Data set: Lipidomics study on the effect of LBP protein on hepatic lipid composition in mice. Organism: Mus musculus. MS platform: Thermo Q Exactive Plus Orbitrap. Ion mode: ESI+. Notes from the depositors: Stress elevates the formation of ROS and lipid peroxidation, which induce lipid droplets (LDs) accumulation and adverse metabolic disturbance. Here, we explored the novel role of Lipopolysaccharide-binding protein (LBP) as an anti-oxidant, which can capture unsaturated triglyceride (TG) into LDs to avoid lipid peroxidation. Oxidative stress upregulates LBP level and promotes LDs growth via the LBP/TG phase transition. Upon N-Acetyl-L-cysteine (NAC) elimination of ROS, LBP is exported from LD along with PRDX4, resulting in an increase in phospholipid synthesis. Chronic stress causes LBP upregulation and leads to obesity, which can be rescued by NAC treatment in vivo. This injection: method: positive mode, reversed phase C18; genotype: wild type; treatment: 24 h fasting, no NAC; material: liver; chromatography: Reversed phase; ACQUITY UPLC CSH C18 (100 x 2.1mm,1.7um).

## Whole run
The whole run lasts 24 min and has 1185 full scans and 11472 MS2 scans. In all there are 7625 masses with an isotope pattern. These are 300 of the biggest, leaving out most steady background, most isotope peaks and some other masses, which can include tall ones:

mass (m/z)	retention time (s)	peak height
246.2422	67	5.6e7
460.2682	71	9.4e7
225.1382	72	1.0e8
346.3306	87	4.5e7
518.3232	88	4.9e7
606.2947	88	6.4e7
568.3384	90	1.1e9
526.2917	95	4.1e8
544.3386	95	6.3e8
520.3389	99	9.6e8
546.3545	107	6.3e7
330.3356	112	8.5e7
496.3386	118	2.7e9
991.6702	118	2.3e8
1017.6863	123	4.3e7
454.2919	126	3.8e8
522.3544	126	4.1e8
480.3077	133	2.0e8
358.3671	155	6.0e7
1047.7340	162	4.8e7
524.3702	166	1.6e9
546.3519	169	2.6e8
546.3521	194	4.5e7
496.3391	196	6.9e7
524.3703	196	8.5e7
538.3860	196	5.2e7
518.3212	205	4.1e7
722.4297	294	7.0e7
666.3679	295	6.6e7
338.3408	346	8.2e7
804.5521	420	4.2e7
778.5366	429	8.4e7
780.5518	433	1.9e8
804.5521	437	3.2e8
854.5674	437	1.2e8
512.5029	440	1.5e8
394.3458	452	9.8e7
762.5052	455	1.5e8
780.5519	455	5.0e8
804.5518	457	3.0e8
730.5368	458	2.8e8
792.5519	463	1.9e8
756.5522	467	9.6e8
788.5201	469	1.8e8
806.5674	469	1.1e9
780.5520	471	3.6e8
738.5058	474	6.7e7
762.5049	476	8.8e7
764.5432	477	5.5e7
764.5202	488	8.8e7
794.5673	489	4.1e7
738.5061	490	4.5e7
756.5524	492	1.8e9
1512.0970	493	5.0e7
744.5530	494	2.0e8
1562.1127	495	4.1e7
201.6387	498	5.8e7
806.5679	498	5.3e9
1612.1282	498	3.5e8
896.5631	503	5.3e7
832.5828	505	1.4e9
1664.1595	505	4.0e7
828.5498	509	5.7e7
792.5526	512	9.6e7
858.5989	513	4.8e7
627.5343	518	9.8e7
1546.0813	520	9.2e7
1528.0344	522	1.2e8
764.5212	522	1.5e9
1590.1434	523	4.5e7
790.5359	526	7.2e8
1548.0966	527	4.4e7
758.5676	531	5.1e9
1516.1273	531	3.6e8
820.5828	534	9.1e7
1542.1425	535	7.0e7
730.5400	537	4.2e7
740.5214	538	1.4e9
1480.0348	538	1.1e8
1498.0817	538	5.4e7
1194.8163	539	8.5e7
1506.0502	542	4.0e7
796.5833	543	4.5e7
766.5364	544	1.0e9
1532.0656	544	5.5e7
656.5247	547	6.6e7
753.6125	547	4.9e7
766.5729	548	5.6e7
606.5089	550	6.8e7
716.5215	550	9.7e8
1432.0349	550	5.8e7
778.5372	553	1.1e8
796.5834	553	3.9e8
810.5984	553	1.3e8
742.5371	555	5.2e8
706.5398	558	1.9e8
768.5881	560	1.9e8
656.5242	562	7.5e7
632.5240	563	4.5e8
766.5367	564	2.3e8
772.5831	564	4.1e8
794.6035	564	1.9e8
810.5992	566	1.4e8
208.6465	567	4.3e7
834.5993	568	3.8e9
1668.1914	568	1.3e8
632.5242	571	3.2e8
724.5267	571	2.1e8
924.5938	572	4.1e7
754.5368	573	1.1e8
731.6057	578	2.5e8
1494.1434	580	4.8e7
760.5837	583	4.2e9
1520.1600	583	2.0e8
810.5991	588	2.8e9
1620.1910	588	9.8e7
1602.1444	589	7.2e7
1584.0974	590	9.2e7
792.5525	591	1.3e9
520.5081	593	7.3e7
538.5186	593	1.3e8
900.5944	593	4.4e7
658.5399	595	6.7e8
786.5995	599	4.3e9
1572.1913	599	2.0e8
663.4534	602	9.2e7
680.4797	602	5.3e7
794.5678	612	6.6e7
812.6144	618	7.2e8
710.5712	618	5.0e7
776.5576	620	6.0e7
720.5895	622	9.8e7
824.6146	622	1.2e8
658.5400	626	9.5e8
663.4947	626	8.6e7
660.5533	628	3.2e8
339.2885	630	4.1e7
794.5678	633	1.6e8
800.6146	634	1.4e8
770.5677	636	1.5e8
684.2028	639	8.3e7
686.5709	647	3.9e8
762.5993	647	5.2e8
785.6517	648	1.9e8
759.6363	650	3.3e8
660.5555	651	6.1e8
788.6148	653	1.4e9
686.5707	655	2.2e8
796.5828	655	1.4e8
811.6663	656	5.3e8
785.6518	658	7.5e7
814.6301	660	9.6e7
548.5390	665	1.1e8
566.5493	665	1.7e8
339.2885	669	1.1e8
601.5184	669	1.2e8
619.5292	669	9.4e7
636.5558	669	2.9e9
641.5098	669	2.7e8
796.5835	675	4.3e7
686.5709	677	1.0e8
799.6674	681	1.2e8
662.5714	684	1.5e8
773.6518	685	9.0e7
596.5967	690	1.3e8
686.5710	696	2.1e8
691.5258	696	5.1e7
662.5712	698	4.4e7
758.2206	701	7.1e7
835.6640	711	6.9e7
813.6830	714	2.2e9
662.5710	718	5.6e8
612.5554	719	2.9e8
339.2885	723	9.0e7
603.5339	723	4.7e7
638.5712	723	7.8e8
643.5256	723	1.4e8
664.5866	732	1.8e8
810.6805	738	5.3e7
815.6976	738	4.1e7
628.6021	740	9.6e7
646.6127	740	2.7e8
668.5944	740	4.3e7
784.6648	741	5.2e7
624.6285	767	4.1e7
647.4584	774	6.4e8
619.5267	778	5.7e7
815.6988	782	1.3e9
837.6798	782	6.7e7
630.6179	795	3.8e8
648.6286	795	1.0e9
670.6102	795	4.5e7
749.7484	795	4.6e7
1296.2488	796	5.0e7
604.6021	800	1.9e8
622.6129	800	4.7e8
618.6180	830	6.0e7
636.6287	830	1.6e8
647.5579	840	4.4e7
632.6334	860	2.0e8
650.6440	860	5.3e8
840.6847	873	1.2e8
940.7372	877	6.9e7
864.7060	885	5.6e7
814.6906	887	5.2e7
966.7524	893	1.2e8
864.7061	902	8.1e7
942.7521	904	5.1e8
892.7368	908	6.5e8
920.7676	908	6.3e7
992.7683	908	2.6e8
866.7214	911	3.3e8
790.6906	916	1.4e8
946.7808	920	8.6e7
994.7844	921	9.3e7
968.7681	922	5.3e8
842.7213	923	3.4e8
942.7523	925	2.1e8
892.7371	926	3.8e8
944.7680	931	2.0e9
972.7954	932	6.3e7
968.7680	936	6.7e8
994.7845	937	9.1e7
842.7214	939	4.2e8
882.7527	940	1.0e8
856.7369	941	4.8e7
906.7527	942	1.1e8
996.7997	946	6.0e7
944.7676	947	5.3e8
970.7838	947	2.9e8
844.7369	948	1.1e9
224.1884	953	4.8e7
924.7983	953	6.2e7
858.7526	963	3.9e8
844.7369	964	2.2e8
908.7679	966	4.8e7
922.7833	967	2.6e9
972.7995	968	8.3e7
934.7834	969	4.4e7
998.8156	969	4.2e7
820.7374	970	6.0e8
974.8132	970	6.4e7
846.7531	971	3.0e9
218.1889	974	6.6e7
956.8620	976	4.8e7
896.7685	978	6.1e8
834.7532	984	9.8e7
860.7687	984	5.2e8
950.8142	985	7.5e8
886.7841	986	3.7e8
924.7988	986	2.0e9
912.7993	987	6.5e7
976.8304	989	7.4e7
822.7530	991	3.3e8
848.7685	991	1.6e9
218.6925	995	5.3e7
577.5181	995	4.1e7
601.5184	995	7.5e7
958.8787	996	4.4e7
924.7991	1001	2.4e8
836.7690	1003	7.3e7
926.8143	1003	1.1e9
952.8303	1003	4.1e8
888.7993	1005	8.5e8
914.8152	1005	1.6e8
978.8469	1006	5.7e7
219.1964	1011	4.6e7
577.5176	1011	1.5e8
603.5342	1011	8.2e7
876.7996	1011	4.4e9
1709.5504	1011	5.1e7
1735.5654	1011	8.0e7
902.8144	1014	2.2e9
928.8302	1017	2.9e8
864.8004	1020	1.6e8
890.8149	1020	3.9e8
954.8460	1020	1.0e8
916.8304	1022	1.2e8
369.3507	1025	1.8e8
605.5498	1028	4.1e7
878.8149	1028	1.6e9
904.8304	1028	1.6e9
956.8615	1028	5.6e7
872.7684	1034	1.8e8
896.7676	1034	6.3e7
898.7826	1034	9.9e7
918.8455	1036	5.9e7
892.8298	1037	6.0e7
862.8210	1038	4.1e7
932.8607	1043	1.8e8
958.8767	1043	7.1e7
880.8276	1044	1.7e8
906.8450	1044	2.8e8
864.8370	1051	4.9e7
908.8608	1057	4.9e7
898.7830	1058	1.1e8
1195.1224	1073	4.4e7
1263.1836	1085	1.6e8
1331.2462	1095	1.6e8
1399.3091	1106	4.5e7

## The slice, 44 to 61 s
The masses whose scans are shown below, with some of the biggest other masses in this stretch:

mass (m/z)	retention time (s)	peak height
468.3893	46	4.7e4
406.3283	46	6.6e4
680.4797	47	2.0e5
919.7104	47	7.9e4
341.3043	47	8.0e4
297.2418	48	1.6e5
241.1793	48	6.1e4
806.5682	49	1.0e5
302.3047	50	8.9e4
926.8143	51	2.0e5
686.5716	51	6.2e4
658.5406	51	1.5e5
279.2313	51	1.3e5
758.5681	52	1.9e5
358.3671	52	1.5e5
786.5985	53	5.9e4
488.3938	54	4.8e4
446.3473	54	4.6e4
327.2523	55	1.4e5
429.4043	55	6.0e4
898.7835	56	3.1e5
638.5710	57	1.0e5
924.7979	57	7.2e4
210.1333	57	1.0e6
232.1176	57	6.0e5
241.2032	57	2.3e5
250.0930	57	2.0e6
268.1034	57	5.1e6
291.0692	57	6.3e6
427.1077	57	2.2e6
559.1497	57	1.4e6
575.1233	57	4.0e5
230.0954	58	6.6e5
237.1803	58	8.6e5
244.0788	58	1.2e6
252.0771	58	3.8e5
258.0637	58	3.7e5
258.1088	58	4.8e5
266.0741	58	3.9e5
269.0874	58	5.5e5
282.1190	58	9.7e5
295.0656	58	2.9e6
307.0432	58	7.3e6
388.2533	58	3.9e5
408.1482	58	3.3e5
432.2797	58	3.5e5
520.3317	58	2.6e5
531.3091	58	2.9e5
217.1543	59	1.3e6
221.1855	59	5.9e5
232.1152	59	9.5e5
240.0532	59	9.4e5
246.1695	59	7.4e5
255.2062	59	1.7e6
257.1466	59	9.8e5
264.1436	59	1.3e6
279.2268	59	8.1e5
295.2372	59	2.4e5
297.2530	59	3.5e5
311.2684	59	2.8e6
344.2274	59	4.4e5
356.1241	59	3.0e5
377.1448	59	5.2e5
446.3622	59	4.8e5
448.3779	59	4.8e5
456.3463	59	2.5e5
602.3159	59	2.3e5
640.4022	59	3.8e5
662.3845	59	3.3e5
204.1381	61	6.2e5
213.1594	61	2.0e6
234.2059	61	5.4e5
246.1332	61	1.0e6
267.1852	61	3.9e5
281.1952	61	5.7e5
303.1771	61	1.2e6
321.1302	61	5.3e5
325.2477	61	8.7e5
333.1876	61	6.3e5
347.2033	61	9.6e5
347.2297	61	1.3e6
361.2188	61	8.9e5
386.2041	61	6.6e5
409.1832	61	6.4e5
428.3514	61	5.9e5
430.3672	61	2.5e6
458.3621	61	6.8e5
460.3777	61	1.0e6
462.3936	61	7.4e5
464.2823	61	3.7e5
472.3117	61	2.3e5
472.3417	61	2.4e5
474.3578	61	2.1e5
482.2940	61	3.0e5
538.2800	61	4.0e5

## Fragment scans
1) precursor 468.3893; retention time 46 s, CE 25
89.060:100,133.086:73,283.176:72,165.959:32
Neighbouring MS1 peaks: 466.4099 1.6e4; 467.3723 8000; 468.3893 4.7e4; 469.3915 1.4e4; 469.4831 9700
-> Ion C24H54NO7+, likely [M+NH4]+ of C24H50O7; structure open. Confidence 0.74.
Assigned peaks:
283.176 C12H27O7+
Chance of each structure for C24H50O7 [M+NH4]+:
Hexaethylene glycol monododecyl ether, CCCCCCCCCCCCOCCOCCOCCOCCOCCOCCO, p=33%
other, p=67%

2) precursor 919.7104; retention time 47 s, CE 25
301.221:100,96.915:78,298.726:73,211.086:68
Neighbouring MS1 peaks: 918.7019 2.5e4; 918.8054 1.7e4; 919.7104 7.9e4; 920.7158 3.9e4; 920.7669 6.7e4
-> Ion formula probably C55H101KNaO6+. Another ion of the same compound would help confirm this.

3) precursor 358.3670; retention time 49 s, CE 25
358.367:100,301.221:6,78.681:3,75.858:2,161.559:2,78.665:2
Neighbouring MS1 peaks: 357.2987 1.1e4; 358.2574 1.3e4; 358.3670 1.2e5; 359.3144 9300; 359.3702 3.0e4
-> Ion formula probably C22H48NO2+. This scan alone may not settle the call.

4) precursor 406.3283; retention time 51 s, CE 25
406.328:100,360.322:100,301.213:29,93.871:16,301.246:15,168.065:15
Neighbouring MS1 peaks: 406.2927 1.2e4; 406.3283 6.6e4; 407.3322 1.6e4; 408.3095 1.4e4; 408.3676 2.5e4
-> Ion formula probably C23H45NNaO3+. Another ion of the same compound would help confirm this.

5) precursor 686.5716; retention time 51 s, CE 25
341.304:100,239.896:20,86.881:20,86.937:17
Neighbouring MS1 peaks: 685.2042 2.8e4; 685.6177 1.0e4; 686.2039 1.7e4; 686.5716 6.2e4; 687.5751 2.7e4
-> Ion formula probably C43H76NO5+.
Assigned peaks:
341.304 C21H41O3+

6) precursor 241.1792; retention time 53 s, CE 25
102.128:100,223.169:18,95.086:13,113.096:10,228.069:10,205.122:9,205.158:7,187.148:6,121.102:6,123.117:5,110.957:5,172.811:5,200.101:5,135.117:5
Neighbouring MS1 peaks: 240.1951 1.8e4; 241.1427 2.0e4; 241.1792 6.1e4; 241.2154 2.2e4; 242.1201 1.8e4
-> Composition C14H25O3+; not identified further. Another ion of the same compound would help confirm this. Some main peaks are unassigned, so the spectrum may be mixed. The spectrum may be mixed.

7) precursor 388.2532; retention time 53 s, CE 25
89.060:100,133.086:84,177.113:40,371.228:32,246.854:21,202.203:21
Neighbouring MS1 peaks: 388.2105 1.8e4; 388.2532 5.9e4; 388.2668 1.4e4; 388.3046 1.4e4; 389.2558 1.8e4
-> [M+NH4]+ of C16H34O9: Octaethylene glycol, OCCOCCOCCOCCOCCOCCOCCOCCO, or an isomer much like it. Confidence 0.91. Class: Organooxygen compounds.
Assigned peaks:
89.060 C4H9O2+
133.086 C6H13O3+
177.113 C8H17O4+
371.228 C16H35O9+
Chance of each structure for C16H34O9 [M+NH4]+:
Octaethylene glycol, OCCOCCOCCOCCOCCOCCOCCOCCO, p=45%
other, p=55%

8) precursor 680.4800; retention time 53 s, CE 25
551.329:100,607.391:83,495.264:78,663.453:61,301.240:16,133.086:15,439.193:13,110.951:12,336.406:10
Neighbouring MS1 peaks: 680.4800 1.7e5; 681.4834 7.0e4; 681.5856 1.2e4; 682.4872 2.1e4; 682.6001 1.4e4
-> Likely Tris(2,4-di-tert-butylphenyl)phosphate, CC(C)(C)c1ccc(OP(=O)(Oc2ccc(C(C)(C)C)cc2C(C)(C)C)Oc2ccc(C(C)(C)C)cc2C(C)(C)C)c(C(C)(C)C)c1 or a close isomer (C42H63O4P, [M+NH4]+). Confidence 0.75.
Assigned peaks:
301.240 C20H31NO+•
551.329 C34H48O4P+
607.391 C38H56O4P+
663.453 C42H64O4P+
Chance of each structure for C42H63O4P [M+NH4]+:
Tris(2,4-di-tert-butylphenyl)phosphate, CC(C)(C)c1ccc(OP(=O)(Oc2ccc(C(C)(C)C)cc2C(C)(C)C)Oc2ccc(C(C)(C)C)cc2C(C)(C)C)c(C(C)(C)C)c1, p=35%
tris(3,5-ditert-butylphenyl) phosphate, CC(C)(C)c1cc(OP(=O)(Oc2cc(C(C)(C)C)cc(C(C)(C)C)c2)Oc2cc(C(C)(C)C)cc(C(C)(C)C)c2)cc(C(C)(C)C)c1, p=4%
other, p=61%

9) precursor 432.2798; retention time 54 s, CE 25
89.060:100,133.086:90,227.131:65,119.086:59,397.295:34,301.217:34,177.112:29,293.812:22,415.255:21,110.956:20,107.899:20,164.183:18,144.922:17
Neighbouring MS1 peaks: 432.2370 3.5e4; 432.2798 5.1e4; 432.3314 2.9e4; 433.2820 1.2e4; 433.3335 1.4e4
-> Ion formula probably C18H42NO10+. This scan alone may not settle the call. Confidence 0.73. The spectrum may be mixed.
Assigned peaks:
89.060 C4H9O2+
119.086 C9H11+
133.086 C6H13O3+
177.112 C8H17O4+
227.131 C15H17NO+•
415.255 C18H39O10+

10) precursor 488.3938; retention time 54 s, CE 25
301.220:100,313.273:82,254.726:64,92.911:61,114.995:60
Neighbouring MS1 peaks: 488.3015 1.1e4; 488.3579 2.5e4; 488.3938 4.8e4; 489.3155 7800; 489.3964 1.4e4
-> Ion formula probably C27H54NO6+. Some main peaks are unassigned, so the spectrum may be mixed.

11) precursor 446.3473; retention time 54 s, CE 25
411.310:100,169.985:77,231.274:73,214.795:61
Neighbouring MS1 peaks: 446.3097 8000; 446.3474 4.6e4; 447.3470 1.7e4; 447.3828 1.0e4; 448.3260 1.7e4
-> Ion formula probably C24H48NO6+.

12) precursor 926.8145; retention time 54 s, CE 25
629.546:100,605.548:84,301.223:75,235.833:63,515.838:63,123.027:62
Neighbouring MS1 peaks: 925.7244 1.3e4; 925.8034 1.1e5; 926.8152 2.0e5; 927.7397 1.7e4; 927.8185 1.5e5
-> Ion formula probably C59H108NO6+.

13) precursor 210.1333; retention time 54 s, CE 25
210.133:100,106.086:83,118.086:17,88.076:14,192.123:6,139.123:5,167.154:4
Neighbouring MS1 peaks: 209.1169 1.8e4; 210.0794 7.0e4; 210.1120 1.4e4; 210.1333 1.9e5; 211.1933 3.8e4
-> [M+H]+ of C8H19NO5, probably bis-tris, OCCN(CCO)C(CO)(CO)CO. Confidence 0.86.
Assigned peaks:
88.076 C4H10NO+
106.086 C4H12NO2+ (*N(CCO)CCO)
118.086 C5H12NO2+
192.123 C8H18NO4+
210.133 C8H20NO5+ (precursor)
Chance of each structure for C8H19NO5 [M+H]+:
bis-tris, OCCN(CCO)C(CO)(CO)CO, p=86%
other, p=14%

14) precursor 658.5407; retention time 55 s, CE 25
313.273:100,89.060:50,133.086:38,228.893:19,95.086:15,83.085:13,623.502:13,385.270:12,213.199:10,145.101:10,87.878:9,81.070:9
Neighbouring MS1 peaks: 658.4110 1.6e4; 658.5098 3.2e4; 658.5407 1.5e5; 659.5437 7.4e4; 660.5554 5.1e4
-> Ion C41H72NO5+, likely [M+NH4]+ of C41H68O5; structure open. Confidence 0.91. Class: Glycerolipids. This scan alone may not settle the call.
Assigned peaks:
81.070 C6H9+
83.085 C6H11+
95.086 C7H11+
145.101 C11H13+
313.273 C19H37O3+

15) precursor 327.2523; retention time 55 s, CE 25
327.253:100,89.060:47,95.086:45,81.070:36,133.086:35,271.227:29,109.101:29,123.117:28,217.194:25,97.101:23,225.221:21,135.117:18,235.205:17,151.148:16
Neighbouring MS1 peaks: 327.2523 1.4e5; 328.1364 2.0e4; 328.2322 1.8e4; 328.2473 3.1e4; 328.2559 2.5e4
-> Ion formula probably C19H35O4+. Confidence 0.81.
Assigned peaks:
81.070 C6H9+
95.086 C7H11+
97.101 C7H13+
109.101 C8H13+
123.117 C9H15+
135.117 C10H15+
151.148 C11H19+
225.221 C15H29O+
271.227 C16H31O3+
327.253 C19H35O4+ (precursor)

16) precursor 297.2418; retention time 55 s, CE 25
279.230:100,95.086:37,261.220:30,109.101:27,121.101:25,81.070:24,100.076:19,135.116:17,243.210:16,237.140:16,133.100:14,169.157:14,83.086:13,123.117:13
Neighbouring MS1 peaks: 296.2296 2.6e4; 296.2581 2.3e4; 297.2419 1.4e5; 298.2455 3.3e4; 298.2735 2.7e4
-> Composition C18H33O3+; not identified further. This scan alone may not settle the call.

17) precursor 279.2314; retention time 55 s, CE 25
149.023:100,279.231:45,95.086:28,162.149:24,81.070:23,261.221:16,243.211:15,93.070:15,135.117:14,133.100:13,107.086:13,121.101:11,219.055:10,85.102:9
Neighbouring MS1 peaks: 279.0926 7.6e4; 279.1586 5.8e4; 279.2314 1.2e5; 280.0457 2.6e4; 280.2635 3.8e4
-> Composition C18H31O2+; not identified further. Confidence 0.99. The spectrum may be mixed.
Assigned peaks:
81.070 C6H9+
85.102 C6H13+
93.070 C7H9+
95.086 C7H11+
107.086 C8H11+
121.101 C9H13+
133.100 C10H13+
135.117 C10H15+
243.211 C18H27+
261.221 C18H29O+
279.231 C18H31O2+ (precursor)

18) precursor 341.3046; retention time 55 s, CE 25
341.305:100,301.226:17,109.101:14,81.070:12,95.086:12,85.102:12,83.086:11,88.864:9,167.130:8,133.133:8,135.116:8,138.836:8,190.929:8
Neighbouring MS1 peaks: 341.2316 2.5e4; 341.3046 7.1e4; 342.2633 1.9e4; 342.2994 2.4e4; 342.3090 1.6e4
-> Ion formula probably C21H41O3+. Possibly formed in the source.

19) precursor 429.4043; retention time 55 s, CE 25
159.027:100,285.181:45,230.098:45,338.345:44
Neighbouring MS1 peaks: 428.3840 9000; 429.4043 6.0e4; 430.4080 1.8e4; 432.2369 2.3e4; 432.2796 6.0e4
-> Ion formula probably C25H53N2O3+. This scan alone may not settle the call.

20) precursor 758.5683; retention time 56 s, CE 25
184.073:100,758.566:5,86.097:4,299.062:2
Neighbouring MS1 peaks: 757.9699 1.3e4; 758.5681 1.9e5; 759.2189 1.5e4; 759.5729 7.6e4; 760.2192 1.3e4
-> PC 34:2, C42H80NO8P, [M+H]+; phosphatidylcholine by its class-specific fragments.
Assigned peaks:
184.073 C5H15NO4P+
758.566 C42H81NO8P+ (precursor)

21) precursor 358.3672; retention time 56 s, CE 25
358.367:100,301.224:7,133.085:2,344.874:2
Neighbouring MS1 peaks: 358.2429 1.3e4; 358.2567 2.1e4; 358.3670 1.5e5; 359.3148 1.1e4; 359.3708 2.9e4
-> Ion formula probably C22H48NO2+.

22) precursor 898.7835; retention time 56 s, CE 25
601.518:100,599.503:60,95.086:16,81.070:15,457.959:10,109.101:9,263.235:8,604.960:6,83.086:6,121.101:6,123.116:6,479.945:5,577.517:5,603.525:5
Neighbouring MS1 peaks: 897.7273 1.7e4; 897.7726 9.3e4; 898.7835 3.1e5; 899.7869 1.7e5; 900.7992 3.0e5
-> triacylglycerol; TG 54:5; C57H100O6; [M+NH4]+. Only the total of carbons and double bonds is known.
Assigned peaks:
81.070 C6H9+
83.086 C6H11+
95.086 C7H11+
109.101 C8H13+
121.101 C9H13+
123.116 C9H15+
599.503 C39H67O4+
601.518 C39H69O4+

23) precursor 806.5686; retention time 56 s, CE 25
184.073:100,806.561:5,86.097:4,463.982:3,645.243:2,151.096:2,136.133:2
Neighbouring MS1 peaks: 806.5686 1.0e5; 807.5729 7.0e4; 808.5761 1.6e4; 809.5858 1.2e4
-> Lipid: PC 38:6 (C46H80NO8P, [M+H]+). Only the total of carbons and double bonds is known.
Assigned peaks:
184.073 C5H15NO4P+

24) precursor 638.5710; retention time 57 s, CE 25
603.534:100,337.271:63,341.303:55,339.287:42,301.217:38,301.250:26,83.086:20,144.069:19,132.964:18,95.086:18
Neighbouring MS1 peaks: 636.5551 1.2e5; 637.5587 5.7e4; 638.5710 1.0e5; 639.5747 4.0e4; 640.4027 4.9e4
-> Composition C39H76NO5+; not identified further. This scan alone may not settle the call.

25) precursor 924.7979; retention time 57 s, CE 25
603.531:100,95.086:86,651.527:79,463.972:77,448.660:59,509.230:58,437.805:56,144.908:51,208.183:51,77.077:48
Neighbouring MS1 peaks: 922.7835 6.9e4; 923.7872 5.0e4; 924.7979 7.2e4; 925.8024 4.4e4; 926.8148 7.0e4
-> Ion formula probably C59H106NO6+.

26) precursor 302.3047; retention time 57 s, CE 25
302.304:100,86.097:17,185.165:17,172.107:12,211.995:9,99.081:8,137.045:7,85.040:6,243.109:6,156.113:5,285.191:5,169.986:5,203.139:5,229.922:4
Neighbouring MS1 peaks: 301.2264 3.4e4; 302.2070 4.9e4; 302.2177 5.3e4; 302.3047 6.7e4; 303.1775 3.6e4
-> By mass alone: 99.081 C6H11O+, 86.097 C5H12N+, 85.040 C3H5N2O+. Commonly read as 86.097 (leucine or isoleucine immonium), though other structures fit. The spectrum may be mixed.

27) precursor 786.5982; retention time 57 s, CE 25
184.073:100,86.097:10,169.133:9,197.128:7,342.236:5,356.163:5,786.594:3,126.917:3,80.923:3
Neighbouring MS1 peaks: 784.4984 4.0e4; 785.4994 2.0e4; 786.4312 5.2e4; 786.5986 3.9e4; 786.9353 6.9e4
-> Composition C44H85NO8P+; not identified further. Confidence 1.00.
Assigned peaks:
86.097 C5H12N+
184.073 C5H15NO4P+
356.163 C17H27NO5P+
786.594 C44H85NO8P+ (precursor)

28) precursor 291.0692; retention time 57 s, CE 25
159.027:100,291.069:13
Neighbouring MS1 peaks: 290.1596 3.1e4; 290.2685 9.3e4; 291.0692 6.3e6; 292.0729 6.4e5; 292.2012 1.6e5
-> [M+Na]+ of C10H12N4O5, probably Inosine, O=c1nc[nH]c2c1ncn2C1OC(CO)C(O)C1O. Another ion of the same compound would help confirm this. Confidence 0.85.

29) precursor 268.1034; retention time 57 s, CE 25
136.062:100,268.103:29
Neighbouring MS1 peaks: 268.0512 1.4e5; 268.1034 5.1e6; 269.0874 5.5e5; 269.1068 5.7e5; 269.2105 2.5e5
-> Best structure, with high confidence: Adenosine, Nc1ncnc2c1ncn2C1OC(CO)C(O)C1O (C10H13N5O4, [M+H]+). Confidence 0.90.
Assigned peaks:
136.062 C5H6N5+ protonated adenine
268.103 C10H14N5O4+ (precursor)
Chance of each structure for C10H13N5O4 [M+H]+:
Adenosine, Nc1ncnc2c1ncn2C1OC(CO)C(O)C1O, p=90%
other, p=10%

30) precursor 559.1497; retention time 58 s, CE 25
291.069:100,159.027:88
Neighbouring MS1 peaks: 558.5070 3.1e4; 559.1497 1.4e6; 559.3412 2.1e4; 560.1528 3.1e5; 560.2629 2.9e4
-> Comes out with scan 28, and together they fit one molecule, C10H12N4O5, as [M+Na]+ there and [2M+Na]+ here. So this ion is probably C20H24N8NaO10+.

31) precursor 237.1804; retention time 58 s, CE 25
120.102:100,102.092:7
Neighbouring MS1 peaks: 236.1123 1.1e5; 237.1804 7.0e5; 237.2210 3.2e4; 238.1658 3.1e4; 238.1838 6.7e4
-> Composition C10H25N2O4+; not identified further. Confidence 0.95.
Assigned peaks:
102.092 C5H12NO+
120.102 C5H14NO2+

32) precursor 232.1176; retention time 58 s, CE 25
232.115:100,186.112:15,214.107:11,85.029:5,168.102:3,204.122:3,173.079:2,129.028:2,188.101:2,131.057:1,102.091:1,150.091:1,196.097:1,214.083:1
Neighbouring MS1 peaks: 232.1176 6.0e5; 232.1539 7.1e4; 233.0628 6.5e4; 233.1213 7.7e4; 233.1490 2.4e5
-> Neutral losses: H2O to 214.107, CO to 204.122, CH2O2 to 186.112, CH2O2 + H2O to 168.102. By mass alone: 85.029 C4H5O2+.

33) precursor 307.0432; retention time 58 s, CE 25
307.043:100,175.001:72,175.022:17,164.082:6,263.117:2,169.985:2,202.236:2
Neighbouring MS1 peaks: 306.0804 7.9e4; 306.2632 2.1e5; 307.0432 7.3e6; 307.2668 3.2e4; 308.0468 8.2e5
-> Appears at about the same time as scan 28, and the two masses fit one molecule, C10H12N4O5, as [M+Na]+ there and [M+K]+ here. [M+K]+ of C10H12N4O5, probably Inosine, O=c1nc[nH]c2c1ncn2C1OC(CO)C(O)C1O. Another ion of the same compound would help confirm this. Confidence 0.84.
Assigned peaks:
164.082 C8H10N3O+
175.022 C4H5N3O5+•
307.043 C10H12KN4O5+ (precursor)

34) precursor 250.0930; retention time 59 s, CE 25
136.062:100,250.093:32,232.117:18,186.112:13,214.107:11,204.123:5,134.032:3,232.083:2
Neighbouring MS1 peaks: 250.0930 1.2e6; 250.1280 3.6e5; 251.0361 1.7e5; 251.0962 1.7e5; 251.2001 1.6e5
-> Ion C10H12N5O3+, likely [M+H]+ of C10H11N5O3; structure open. Confidence 0.83.
Assigned peaks:
136.062 C5H6N5+
250.093 C10H12N5O3+ (precursor)
Chance of each structure:
Adenosine, Nc1ncnc2c1ncn2C1OC(CO)C(O)C1O as [M+H-H2O]+, p=17%
Nc1ncnc2c1ncn2C1OC(CO)=CC1O as [M+H]+, p=8%
other, p=75%

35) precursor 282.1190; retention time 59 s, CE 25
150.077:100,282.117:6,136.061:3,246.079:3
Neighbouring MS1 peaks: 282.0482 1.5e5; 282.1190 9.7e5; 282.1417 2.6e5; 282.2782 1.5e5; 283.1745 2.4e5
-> Composition C11H16N5O4+; not identified further. Confidence 0.95.
Assigned peaks:
150.077 C6H8N5+
282.117 C11H16N5O4+ (precursor)

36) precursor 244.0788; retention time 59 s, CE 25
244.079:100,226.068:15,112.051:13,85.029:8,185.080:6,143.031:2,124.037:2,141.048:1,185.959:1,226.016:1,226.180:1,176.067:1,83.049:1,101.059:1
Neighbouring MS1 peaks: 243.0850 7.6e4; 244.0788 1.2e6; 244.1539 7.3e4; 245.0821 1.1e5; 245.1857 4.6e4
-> Ion C8H15NNaO6+, likely [M+Na]+ of C8H15NO6; structure open. Confidence 0.98.
Assigned peaks:
83.049 C5H7O+
85.029 C4H5O2+
101.059 C5H9O2+
124.037 C4H7NNaO2+
143.031 C4H8NaO4+
226.068 C8H13NNaO5+
244.079 C8H15NNaO6+ (precursor)
Chance of each structure for C8H15NO6 [M+Na]+:
N-Acetyl-D-Mannosamine, CC(=O)NC(C=O)C(O)C(O)C(O)CO, p=23%
N-acetylglucosamine, CC(=O)NC1C(O)OC(CO)C(O)C1O, p=11%
O=CCNC1C(O)OC(CO)C(O)C1O, p=3%
other, p=63%

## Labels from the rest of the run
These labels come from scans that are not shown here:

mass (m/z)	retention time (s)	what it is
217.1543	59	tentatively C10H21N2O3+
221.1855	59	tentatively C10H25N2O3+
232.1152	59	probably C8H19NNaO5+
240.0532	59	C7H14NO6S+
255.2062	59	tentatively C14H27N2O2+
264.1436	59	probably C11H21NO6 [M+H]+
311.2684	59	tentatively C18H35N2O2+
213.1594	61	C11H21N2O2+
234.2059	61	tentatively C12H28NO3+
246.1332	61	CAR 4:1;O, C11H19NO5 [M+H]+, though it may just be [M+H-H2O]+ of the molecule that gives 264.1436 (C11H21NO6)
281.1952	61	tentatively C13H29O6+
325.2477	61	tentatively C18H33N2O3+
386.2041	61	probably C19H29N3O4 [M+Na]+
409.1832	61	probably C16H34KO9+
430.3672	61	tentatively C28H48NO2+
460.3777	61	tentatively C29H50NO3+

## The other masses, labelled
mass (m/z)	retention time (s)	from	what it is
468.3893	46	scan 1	probably C24H50O7 [M+NH4]+
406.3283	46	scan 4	tentatively C23H45NNaO3+
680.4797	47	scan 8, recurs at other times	likely Tris(2,4-di-tert-butylphenyl)phosphate or an isomer, C42H63O4P [M+NH4]+, usually a lab contaminant (perhaps background, or a peak's tail)
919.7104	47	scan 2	tentatively C55H101KNaO6+
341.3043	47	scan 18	tentatively C21H41O3+
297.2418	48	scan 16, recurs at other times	probably C18H33O3+ (perhaps background, or a peak's tail)
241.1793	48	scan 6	probably C14H25O3+ (the spectrum may be mixed)
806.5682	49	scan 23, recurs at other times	PC 38:6, C46H80NO8P [M+H]+ (perhaps background, or a peak's tail)
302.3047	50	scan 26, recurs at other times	unassigned (perhaps background, or a peak's tail)
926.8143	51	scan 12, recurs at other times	tentatively C59H108NO6+ (perhaps background, or a peak's tail)
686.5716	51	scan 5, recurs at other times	tentatively C43H76NO5+ (perhaps background, or a peak's tail)
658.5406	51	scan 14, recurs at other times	probably C41H68O5 [M+NH4]+ (perhaps background, or a peak's tail)
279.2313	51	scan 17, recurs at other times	C18H31O2+ (the spectrum may be mixed) (perhaps background, or a peak's tail)
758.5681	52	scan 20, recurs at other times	PC 34:2, C42H80NO8P [M+H]+ (perhaps background, or a peak's tail)
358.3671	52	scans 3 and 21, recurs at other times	tentatively C22H48NO2+ (perhaps background, or a peak's tail)
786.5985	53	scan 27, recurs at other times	C44H85NO8P+ (perhaps background, or a peak's tail)
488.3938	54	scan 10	tentatively C27H54NO6+ (the spectrum may be mixed)
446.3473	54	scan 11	tentatively C24H48NO6+
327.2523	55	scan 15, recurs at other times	tentatively C19H35O4+ (perhaps background, or a peak's tail)
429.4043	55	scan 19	tentatively C25H53N2O3+
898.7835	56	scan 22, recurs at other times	TG 54:5, C57H100O6 [M+NH4]+ (perhaps background, or a peak's tail)
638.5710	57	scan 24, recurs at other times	probably C39H76NO5+ (perhaps background, or a peak's tail)
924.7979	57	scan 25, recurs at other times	tentatively C59H106NO6+ (perhaps background, or a peak's tail)
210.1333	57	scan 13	likely bis-tris, C8H19NO5 [M+H]+, usually a lab contaminant
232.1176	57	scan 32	unassigned
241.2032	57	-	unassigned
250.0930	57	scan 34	probably C10H11N5O3 [M+H]+
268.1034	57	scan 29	Adenosine, C10H13N5O4 [M+H]+
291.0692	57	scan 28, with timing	probably [M+Na]+ of the molecule that gives 307.0432 (likely Inosine)
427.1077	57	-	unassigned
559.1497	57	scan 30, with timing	probably [2M+Na]+ of the molecule that gives 307.0432 (likely Inosine)
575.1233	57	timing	probably [2M+K]+ of the molecule that gives 307.0432 (likely Inosine)
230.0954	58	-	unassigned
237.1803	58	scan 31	C10H25N2O4+
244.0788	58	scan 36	probably C8H15NO6 [M+Na]+
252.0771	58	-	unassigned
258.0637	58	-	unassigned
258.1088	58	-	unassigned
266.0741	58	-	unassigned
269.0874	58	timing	probably [M+H]+ of the molecule that gives 307.0432 (likely Inosine)
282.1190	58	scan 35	C11H16N5O4+
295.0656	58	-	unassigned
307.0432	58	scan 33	likely Inosine, C10H12N4O5 [M+K]+
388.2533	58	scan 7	Octaethylene glycol or an isomer, C16H34O9 [M+NH4]+, usually a lab contaminant
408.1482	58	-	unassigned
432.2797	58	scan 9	tentatively C18H42NO10+ (the spectrum may be mixed)
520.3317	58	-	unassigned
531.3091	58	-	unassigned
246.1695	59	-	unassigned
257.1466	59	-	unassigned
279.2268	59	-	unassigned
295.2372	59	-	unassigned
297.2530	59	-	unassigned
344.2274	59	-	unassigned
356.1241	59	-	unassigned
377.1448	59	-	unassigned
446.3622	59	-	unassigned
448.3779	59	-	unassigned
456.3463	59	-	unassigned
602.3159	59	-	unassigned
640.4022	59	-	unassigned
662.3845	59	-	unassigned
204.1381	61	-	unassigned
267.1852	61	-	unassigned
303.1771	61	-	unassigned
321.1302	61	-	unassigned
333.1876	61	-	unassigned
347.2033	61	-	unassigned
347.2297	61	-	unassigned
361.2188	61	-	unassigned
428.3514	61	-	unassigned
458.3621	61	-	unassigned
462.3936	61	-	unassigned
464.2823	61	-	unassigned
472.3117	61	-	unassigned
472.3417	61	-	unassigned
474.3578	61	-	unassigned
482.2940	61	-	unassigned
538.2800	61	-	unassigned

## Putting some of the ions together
- At 58 s, 5 masses probably come from one molecule, likely Inosine (C10H12N4O5): 307.0432 [M+K]+, 269.0874 [M+H]+, 291.0692 [M+Na]+, 559.1497 [2M+Na]+ and 575.1233 [2M+K]+.